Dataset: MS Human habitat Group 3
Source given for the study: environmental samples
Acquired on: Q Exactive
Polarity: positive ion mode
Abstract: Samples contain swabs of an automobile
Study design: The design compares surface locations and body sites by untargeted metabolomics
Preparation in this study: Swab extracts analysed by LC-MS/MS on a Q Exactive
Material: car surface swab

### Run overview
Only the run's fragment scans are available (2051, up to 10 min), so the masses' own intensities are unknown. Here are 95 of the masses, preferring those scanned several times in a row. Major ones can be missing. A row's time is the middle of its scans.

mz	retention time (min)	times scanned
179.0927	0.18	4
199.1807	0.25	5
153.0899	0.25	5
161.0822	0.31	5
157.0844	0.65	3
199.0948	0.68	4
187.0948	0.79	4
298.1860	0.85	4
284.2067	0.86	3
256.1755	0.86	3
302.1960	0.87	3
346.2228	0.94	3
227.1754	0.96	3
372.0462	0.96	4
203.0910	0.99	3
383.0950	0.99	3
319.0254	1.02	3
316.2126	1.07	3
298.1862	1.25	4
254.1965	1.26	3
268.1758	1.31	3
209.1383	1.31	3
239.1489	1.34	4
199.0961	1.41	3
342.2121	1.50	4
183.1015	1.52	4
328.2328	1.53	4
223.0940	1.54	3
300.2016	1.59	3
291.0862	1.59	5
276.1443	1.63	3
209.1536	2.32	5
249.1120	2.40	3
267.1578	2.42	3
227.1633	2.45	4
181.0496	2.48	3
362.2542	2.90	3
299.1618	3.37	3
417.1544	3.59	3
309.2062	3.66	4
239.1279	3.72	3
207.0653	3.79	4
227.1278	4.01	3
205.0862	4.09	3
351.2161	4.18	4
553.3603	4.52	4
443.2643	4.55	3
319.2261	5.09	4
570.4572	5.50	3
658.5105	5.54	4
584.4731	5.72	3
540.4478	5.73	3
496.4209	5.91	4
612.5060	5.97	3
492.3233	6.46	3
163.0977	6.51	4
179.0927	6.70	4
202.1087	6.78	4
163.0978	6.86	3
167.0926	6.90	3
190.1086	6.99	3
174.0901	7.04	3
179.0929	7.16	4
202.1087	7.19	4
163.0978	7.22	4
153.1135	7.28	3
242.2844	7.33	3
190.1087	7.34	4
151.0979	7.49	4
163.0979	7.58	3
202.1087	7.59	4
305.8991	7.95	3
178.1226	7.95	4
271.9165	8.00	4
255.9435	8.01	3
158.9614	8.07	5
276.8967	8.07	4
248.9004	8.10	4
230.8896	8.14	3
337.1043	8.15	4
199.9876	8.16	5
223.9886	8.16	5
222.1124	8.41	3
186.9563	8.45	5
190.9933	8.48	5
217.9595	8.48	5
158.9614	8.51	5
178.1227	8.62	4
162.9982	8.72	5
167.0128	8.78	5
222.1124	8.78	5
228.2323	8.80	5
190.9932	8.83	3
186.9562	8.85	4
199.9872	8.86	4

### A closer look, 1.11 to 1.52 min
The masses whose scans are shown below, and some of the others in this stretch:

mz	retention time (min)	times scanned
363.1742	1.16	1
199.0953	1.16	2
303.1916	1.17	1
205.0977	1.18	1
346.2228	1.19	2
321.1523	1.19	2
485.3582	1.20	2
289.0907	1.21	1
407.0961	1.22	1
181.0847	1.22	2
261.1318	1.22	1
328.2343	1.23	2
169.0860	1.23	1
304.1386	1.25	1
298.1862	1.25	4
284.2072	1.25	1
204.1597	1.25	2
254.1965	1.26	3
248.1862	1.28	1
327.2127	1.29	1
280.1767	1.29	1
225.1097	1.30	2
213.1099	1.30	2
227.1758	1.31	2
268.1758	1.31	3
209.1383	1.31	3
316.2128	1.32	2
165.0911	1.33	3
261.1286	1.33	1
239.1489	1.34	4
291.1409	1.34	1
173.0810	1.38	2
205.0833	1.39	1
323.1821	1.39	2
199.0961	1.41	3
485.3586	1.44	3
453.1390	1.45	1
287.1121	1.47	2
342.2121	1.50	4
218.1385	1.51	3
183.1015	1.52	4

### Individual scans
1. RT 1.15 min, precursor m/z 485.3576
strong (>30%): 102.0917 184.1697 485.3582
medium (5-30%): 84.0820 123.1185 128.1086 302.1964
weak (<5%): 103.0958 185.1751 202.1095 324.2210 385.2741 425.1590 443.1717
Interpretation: Likely CC1(C)CC(OC(=O)CCC(=O)OC2CC(C)(C)N(CCO)C(C)(C)C2)CC(C)(C)N1CCO (C26H48N2O6, [M+H]+). Estimated probability 0.71. Class: Piperidines.
Peak assignments:
- m/z 102.0917 C5H12NO+
- m/z 184.1697 C11H22NO+ from *C1CC(C)(C)N(CCO)C(C)(C)C1
- m/z 302.1964 C15H28NO5+ from *OC(=O)CCC(=O)OC1CC(C)(C)N(CCO)C(C)(C)C1
- m/z 485.3582 precursor
Candidates for C26H48N2O6 [M+H]+, with the chance of each:
- CC1(C)CC(OC(=O)CCC(=O)OC2CC(C)(C)N(CCO)C(C)(C)C2)CC(C)(C)N1CCO 0.71
- CCON1C(C)(C)CC(OC(=O)CCC(=O)OC2CC(C)(C)N(OCC)C(C)(C)C2)CC1(C)C 0.04
- none of these 0.25

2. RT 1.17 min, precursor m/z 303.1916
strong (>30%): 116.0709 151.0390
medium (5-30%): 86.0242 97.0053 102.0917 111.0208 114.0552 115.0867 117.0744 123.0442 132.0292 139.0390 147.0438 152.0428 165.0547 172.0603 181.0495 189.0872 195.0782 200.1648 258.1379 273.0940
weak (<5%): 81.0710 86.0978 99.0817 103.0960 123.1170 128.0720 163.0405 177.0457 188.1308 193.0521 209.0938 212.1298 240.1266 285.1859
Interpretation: C14H27N2O5+; most likely C14H26N2O5 as [M+H]+. No structure assigned. Estimated probability 0.87. Class: Carboxylic acids and derivatives. This scan alone may not settle the call.
Peak assignments:
- m/z 86.0242 C3H4NO2+
- m/z 102.0917 C5H12NO+
- m/z 114.0552 C5H8NO2+
- m/z 115.0867 C5H11N2O+
- m/z 116.0709 C5H10NO2+
- m/z 123.0442 C7H7O2+
- m/z 123.1170 C9H15+
- m/z 132.0292 C4H6NO4+
- m/z 139.0390 C7H7O3+
- m/z 147.0438 C9H7O2+
- m/z 151.0390 C8H7O3+
- m/z 165.0547 C9H9O3+
- m/z 172.0603 C7H10NO4+
- m/z 189.0872 C7H13N2O4+
- m/z 200.1648 C11H22NO2+
Candidates for C14H26N2O5 [M+H]+, with the chance of each:
- 9-[[(1S)-4-amino-1-carboxybutyl]amino]-9-oxononanoic acid, NCCCC(NC(=O)CCCCCCCC(=O)O)C(=O)O 0.23
- none of these 0.77

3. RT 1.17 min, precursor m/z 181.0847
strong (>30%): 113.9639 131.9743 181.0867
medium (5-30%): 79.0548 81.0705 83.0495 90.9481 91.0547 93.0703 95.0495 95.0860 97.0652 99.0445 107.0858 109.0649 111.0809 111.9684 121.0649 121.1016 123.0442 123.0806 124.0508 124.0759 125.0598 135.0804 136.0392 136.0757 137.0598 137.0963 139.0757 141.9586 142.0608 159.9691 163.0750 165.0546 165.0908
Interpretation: Best ion formula, uncertain: C10H13O3+. This scan alone may not settle the call.

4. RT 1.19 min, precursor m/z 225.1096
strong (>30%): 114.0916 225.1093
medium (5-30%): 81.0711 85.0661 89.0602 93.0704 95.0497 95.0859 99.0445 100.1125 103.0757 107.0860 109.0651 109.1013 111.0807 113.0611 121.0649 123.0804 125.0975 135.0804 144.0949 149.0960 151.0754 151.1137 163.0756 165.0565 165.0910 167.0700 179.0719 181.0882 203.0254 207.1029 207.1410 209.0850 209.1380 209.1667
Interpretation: Best ion formula, uncertain: C10H18NaO4+.

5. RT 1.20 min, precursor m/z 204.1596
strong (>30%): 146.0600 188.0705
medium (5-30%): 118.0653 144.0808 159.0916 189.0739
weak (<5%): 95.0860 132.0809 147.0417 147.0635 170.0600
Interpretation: Best ion formula, uncertain: C10H22NO3+. This spectrum alone may not be enough to confirm it. Much of the strong signal is not assigned to this ion.

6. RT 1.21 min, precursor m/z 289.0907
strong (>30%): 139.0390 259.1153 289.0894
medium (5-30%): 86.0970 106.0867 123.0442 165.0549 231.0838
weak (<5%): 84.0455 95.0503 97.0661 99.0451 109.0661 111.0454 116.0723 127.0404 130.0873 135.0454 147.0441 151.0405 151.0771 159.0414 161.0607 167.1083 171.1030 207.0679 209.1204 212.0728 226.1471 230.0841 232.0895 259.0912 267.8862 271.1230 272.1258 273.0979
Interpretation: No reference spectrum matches. No confident formula. Small ions: 106.0867 C4H12NO2+, 86.0970 C5H12N+. Possible markers: 86.0970 (leucine or isoleucine immonium).

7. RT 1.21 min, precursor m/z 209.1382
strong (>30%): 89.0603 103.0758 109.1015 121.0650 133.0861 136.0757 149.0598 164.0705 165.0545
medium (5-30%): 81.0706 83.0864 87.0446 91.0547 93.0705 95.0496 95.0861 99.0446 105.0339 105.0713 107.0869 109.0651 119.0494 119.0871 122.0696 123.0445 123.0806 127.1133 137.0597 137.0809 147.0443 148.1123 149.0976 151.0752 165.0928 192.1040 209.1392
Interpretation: C9H21O5+; most likely C9H20O5 as [M+H]+. No structure assigned. Estimated probability 0.99.
Peak assignments:
- m/z 81.0706 C6H9+
- m/z 83.0864 C6H11+
- m/z 87.0446 C4H7O2+
- m/z 89.0603 C4H9O2+
- m/z 91.0547 C7H7+
- m/z 93.0705 C7H9+
- m/z 95.0496 C6H7O+
- m/z 95.0861 C7H11+
- m/z 99.0446 C5H7O2+
- m/z 103.0758 C5H11O2+
- m/z 109.0651 C7H9O+
- m/z 109.1015 C8H13+
- m/z 121.0650 C8H9O+
- m/z 123.0806 C8H11O+
- m/z 209.1392 precursor
Candidates for C9H20O5 [M+H]+, with the chance of each:
- COCCOCCOCCOCCO 0.42
- none of these 0.58

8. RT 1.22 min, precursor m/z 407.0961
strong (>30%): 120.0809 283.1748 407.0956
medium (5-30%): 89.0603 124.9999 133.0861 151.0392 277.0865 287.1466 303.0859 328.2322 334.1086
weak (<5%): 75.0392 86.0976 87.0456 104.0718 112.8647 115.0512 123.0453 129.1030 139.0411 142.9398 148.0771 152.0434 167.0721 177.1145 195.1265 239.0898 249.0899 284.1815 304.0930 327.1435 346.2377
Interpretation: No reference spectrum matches. No confident formula. Small ions: 120.0809 C8H10N+, 89.0603 C4H9O2+. Possible markers: 120.0809 (phenylalanine immonium), 89.0603 (polyethylene glycol unit).

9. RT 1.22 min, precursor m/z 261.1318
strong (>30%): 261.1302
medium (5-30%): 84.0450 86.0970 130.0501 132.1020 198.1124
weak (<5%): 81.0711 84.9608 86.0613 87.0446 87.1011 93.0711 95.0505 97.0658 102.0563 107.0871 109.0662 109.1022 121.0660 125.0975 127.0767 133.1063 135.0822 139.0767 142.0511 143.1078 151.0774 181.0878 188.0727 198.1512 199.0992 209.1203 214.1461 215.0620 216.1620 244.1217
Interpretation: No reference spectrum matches. No confident formula. Small ions: 86.0970 C5H12N+, 84.0450 C4H6NO+. Possible markers: 86.0970 (leucine or isoleucine immonium), 84.0450 (glutamate or glutamine fragment).

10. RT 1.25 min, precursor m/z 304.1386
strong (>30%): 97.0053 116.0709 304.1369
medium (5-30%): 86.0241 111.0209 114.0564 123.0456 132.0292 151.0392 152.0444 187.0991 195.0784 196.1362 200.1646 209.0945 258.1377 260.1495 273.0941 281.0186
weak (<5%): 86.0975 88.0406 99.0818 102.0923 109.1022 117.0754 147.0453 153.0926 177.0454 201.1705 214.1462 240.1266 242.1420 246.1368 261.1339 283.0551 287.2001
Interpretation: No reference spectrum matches. No confident formula. Losses from the precursor: CO2 to 260.1495. Small ions: 116.0709 C5H10NO2+, 109.1022 C8H13+, 102.0923 C5H12NO+, 86.0241 C3H4NO2+.

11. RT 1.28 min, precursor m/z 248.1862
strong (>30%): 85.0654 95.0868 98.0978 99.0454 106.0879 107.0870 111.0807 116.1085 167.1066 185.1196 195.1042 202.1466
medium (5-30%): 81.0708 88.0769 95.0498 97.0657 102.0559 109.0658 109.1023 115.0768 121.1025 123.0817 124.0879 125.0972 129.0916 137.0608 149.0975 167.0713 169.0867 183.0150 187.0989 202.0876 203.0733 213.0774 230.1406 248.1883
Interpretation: Best ion formula, uncertain: C12H26NO4+.

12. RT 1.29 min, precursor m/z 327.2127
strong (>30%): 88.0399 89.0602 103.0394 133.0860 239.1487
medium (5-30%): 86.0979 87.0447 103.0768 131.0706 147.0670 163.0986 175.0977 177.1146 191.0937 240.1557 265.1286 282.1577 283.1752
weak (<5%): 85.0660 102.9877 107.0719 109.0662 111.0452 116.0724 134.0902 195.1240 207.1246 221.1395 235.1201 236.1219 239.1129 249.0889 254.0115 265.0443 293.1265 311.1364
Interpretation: C13H31N2O7+; most likely C13H27NO7 as [M+NH4]+. No structure assigned. Estimated probability 0.77.
Peak assignments:
- m/z 87.0447 C4H7O2+
- m/z 88.0399 C3H6NO2+
- m/z 89.0602 C4H9O2+
- m/z 103.0394 C4H7O3+
- m/z 131.0706 C6H11O3+
- m/z 163.0986 C10H13NO+•
- m/z 175.0977 C8H15O4+
- m/z 239.1487 C10H23O6+ (loss of C3H8N2O)
- m/z 283.1752 C12H27O7+ (loss of CH4N2)

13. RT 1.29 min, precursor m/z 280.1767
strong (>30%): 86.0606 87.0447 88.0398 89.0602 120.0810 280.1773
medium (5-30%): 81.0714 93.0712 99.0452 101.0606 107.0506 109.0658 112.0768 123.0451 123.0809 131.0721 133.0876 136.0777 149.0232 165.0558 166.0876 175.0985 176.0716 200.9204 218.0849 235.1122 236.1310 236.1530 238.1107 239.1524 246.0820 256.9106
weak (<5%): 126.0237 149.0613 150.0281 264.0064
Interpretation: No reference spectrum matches. Candidate ion formulas, none certain: C12H26NO6+ 0.15. Small ions: 101.0606 C5H9O2+, 89.0602 C4H9O2+, 88.0398 C3H6NO2+, 87.0447 C4H7O2+, 86.0606 C4H8NO+. Possible markers: 89.0602 (polyethylene glycol unit).

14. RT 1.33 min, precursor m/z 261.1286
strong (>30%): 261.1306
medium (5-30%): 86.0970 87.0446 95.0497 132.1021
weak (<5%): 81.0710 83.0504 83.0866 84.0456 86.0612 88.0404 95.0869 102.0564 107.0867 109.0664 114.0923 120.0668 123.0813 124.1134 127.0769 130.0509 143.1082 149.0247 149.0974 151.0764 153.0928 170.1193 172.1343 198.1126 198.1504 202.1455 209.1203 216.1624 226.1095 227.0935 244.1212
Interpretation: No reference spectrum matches. No confident formula. Small ions: 172.1343 C9H18NO2+, 130.0509 C5H8NO3+, 123.0813 C8H11O+, 114.0923 C6H12NO+, 95.0497 C6H7O+, 87.0446 C4H7O2+, 86.0970 C5H12N+, 83.0866 C6H11+. Possible markers: 86.0970 (leucine or isoleucine immonium).

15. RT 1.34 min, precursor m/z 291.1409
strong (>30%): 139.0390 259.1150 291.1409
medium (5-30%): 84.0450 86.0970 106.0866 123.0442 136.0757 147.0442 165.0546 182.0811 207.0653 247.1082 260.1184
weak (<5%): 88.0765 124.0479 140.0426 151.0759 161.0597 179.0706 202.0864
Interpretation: Best ion formula, uncertain: C11H24NaO7+. This ion alone may not settle the call. Estimated probability 0.55.
Peak assignments:
- m/z 123.0442 C7H7O2+
- m/z 139.0390 C7H7O3+
- m/z 259.1150 C10H20NaO6+ (loss of CH4O)
- m/z 291.1409 precursor

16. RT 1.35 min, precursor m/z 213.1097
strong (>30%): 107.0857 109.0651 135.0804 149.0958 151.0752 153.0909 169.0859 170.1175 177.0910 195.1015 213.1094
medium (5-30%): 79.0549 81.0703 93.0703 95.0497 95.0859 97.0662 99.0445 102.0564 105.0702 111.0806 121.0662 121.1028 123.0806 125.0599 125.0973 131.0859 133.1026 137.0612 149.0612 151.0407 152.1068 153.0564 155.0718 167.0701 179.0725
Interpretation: Best ion formula, uncertain: C9H18NaO4+. This spectrum alone may not be enough to confirm it.

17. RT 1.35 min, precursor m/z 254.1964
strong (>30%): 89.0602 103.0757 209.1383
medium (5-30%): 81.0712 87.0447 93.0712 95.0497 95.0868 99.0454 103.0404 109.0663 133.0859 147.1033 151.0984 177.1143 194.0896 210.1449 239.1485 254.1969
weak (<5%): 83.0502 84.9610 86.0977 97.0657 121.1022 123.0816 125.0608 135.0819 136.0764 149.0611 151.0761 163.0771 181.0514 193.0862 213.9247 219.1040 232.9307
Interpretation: C11H28NO5+; most likely C11H24O5 as [M+NH4]+. No structure assigned. This scan alone may not settle the call. Estimated probability 0.72.
Peak assignments:
- m/z 87.0447 C4H7O2+
- m/z 89.0602 C4H9O2+
- m/z 95.0497 C6H7O+
- m/z 103.0757 C5H11O2+
- m/z 209.1383 C9H21O5+ (loss of C2H7N)
- m/z 254.1969 precursor

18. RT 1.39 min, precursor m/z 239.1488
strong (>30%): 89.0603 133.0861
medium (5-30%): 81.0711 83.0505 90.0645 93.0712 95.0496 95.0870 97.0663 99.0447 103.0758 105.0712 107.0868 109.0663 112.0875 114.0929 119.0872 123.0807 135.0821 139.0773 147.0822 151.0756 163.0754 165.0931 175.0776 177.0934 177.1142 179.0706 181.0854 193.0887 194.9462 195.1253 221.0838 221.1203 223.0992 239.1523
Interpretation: Best ion formula, uncertain: C10H23O6+. Estimated probability 0.82.
Peak assignments:
- m/z 89.0603 C4H9O2+
- m/z 95.0496 C6H7O+
- m/z 99.0447 C5H7O2+
- m/z 103.0758 C5H11O2+
- m/z 123.0807 C8H11O+
- m/z 151.0756 C9H11O2+
Candidates for C10H22O6 [M+H]+, with the chance of each:
- pentaethylene glycol, OCCOCCOCCOCCOCCO 0.43
- 1,2,5,6-tetramethoxyhexane-3,4-diol, COCC(OC)C(O)C(O)C(COC)OC 0.04
- 4-[2-[2-(2-hydroxyethoxy)ethoxy]ethoxy]butane-1,3-diol, OCCOCCOCCOCC(O)CCO 0.03
- none of these 0.50

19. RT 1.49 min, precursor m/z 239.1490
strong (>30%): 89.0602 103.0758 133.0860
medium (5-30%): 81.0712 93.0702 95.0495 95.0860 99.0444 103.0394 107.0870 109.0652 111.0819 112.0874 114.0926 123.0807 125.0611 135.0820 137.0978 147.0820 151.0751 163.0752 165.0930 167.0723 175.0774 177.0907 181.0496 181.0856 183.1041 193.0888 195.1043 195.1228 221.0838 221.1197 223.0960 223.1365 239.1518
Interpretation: Best ion formula, uncertain: C10H23O6+. Estimated probability 0.58.
Peak assignments:
- m/z 89.0602 C4H9O2+
- m/z 93.0702 C7H9+
- m/z 95.0495 C6H7O+
- m/z 95.0860 C7H11+
- m/z 99.0444 C5H7O2+
- m/z 103.0394 C4H7O3+
- m/z 103.0758 C5H11O2+
- m/z 109.0652 C7H9O+
- m/z 123.0807 C8H11O+
- m/z 151.0751 C9H11O2+
- m/z 195.1228 C8H19O5+ (loss of C2H4O)
- m/z 239.1518 precursor
Candidates for C10H22O6 [M+H]+, with the chance of each:
- pentaethylene glycol, OCCOCCOCCOCCOCCO 0.35
- none of these 0.65

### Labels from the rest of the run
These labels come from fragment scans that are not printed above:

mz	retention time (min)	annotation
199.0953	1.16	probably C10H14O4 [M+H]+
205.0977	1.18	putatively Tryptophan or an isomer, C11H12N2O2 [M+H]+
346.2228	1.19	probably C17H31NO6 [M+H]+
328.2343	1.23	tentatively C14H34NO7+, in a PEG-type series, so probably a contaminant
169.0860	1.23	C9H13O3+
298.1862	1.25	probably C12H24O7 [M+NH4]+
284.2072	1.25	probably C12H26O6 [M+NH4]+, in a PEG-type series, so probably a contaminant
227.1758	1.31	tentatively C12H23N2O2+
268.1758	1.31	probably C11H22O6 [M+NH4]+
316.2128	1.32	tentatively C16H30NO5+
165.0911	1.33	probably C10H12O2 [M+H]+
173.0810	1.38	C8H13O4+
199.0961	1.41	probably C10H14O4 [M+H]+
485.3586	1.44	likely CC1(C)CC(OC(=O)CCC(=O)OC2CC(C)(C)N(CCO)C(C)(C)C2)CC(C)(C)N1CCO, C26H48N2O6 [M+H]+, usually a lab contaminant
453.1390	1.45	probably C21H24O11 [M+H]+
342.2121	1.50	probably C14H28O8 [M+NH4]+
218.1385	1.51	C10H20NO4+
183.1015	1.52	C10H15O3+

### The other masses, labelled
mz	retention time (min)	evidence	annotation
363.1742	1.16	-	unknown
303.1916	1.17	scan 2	probably C14H26N2O5 [M+H]+
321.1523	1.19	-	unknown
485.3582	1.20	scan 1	likely CC1(C)CC(OC(=O)CCC(=O)OC2CC(C)(C)N(CCO)C(C)(C)C2)CC(C)(C)N1CCO, C26H48N2O6 [M+H]+, usually a lab contaminant
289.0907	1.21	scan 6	unknown
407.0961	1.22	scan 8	unknown
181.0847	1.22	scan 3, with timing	probably [M+H-H2O]+ of the molecule that gives 199.0953 (C10H14O4)
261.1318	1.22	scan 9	unknown
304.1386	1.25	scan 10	unknown
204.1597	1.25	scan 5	tentatively C10H22NO3+ (the spectrum may be mixed)
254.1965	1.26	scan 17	probably C11H24O5 [M+NH4]+
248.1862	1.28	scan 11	tentatively C12H26NO4+
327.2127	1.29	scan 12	probably C13H27NO7 [M+NH4]+
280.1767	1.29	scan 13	unknown
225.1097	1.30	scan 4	tentatively C10H18NaO4+
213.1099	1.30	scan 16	tentatively C9H18NaO4+
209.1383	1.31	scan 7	probably C9H20O5 [M+H]+
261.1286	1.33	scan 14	unknown
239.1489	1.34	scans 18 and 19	tentatively C10H23O6+
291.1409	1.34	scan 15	tentatively C11H24NaO7+
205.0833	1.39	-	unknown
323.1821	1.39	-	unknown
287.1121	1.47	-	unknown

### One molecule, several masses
- At 1.16 min, 2 masses probably come from one molecule, C10H14O4: 199.0953 [M+H]+ and 181.0847 [M+H-H2O]+.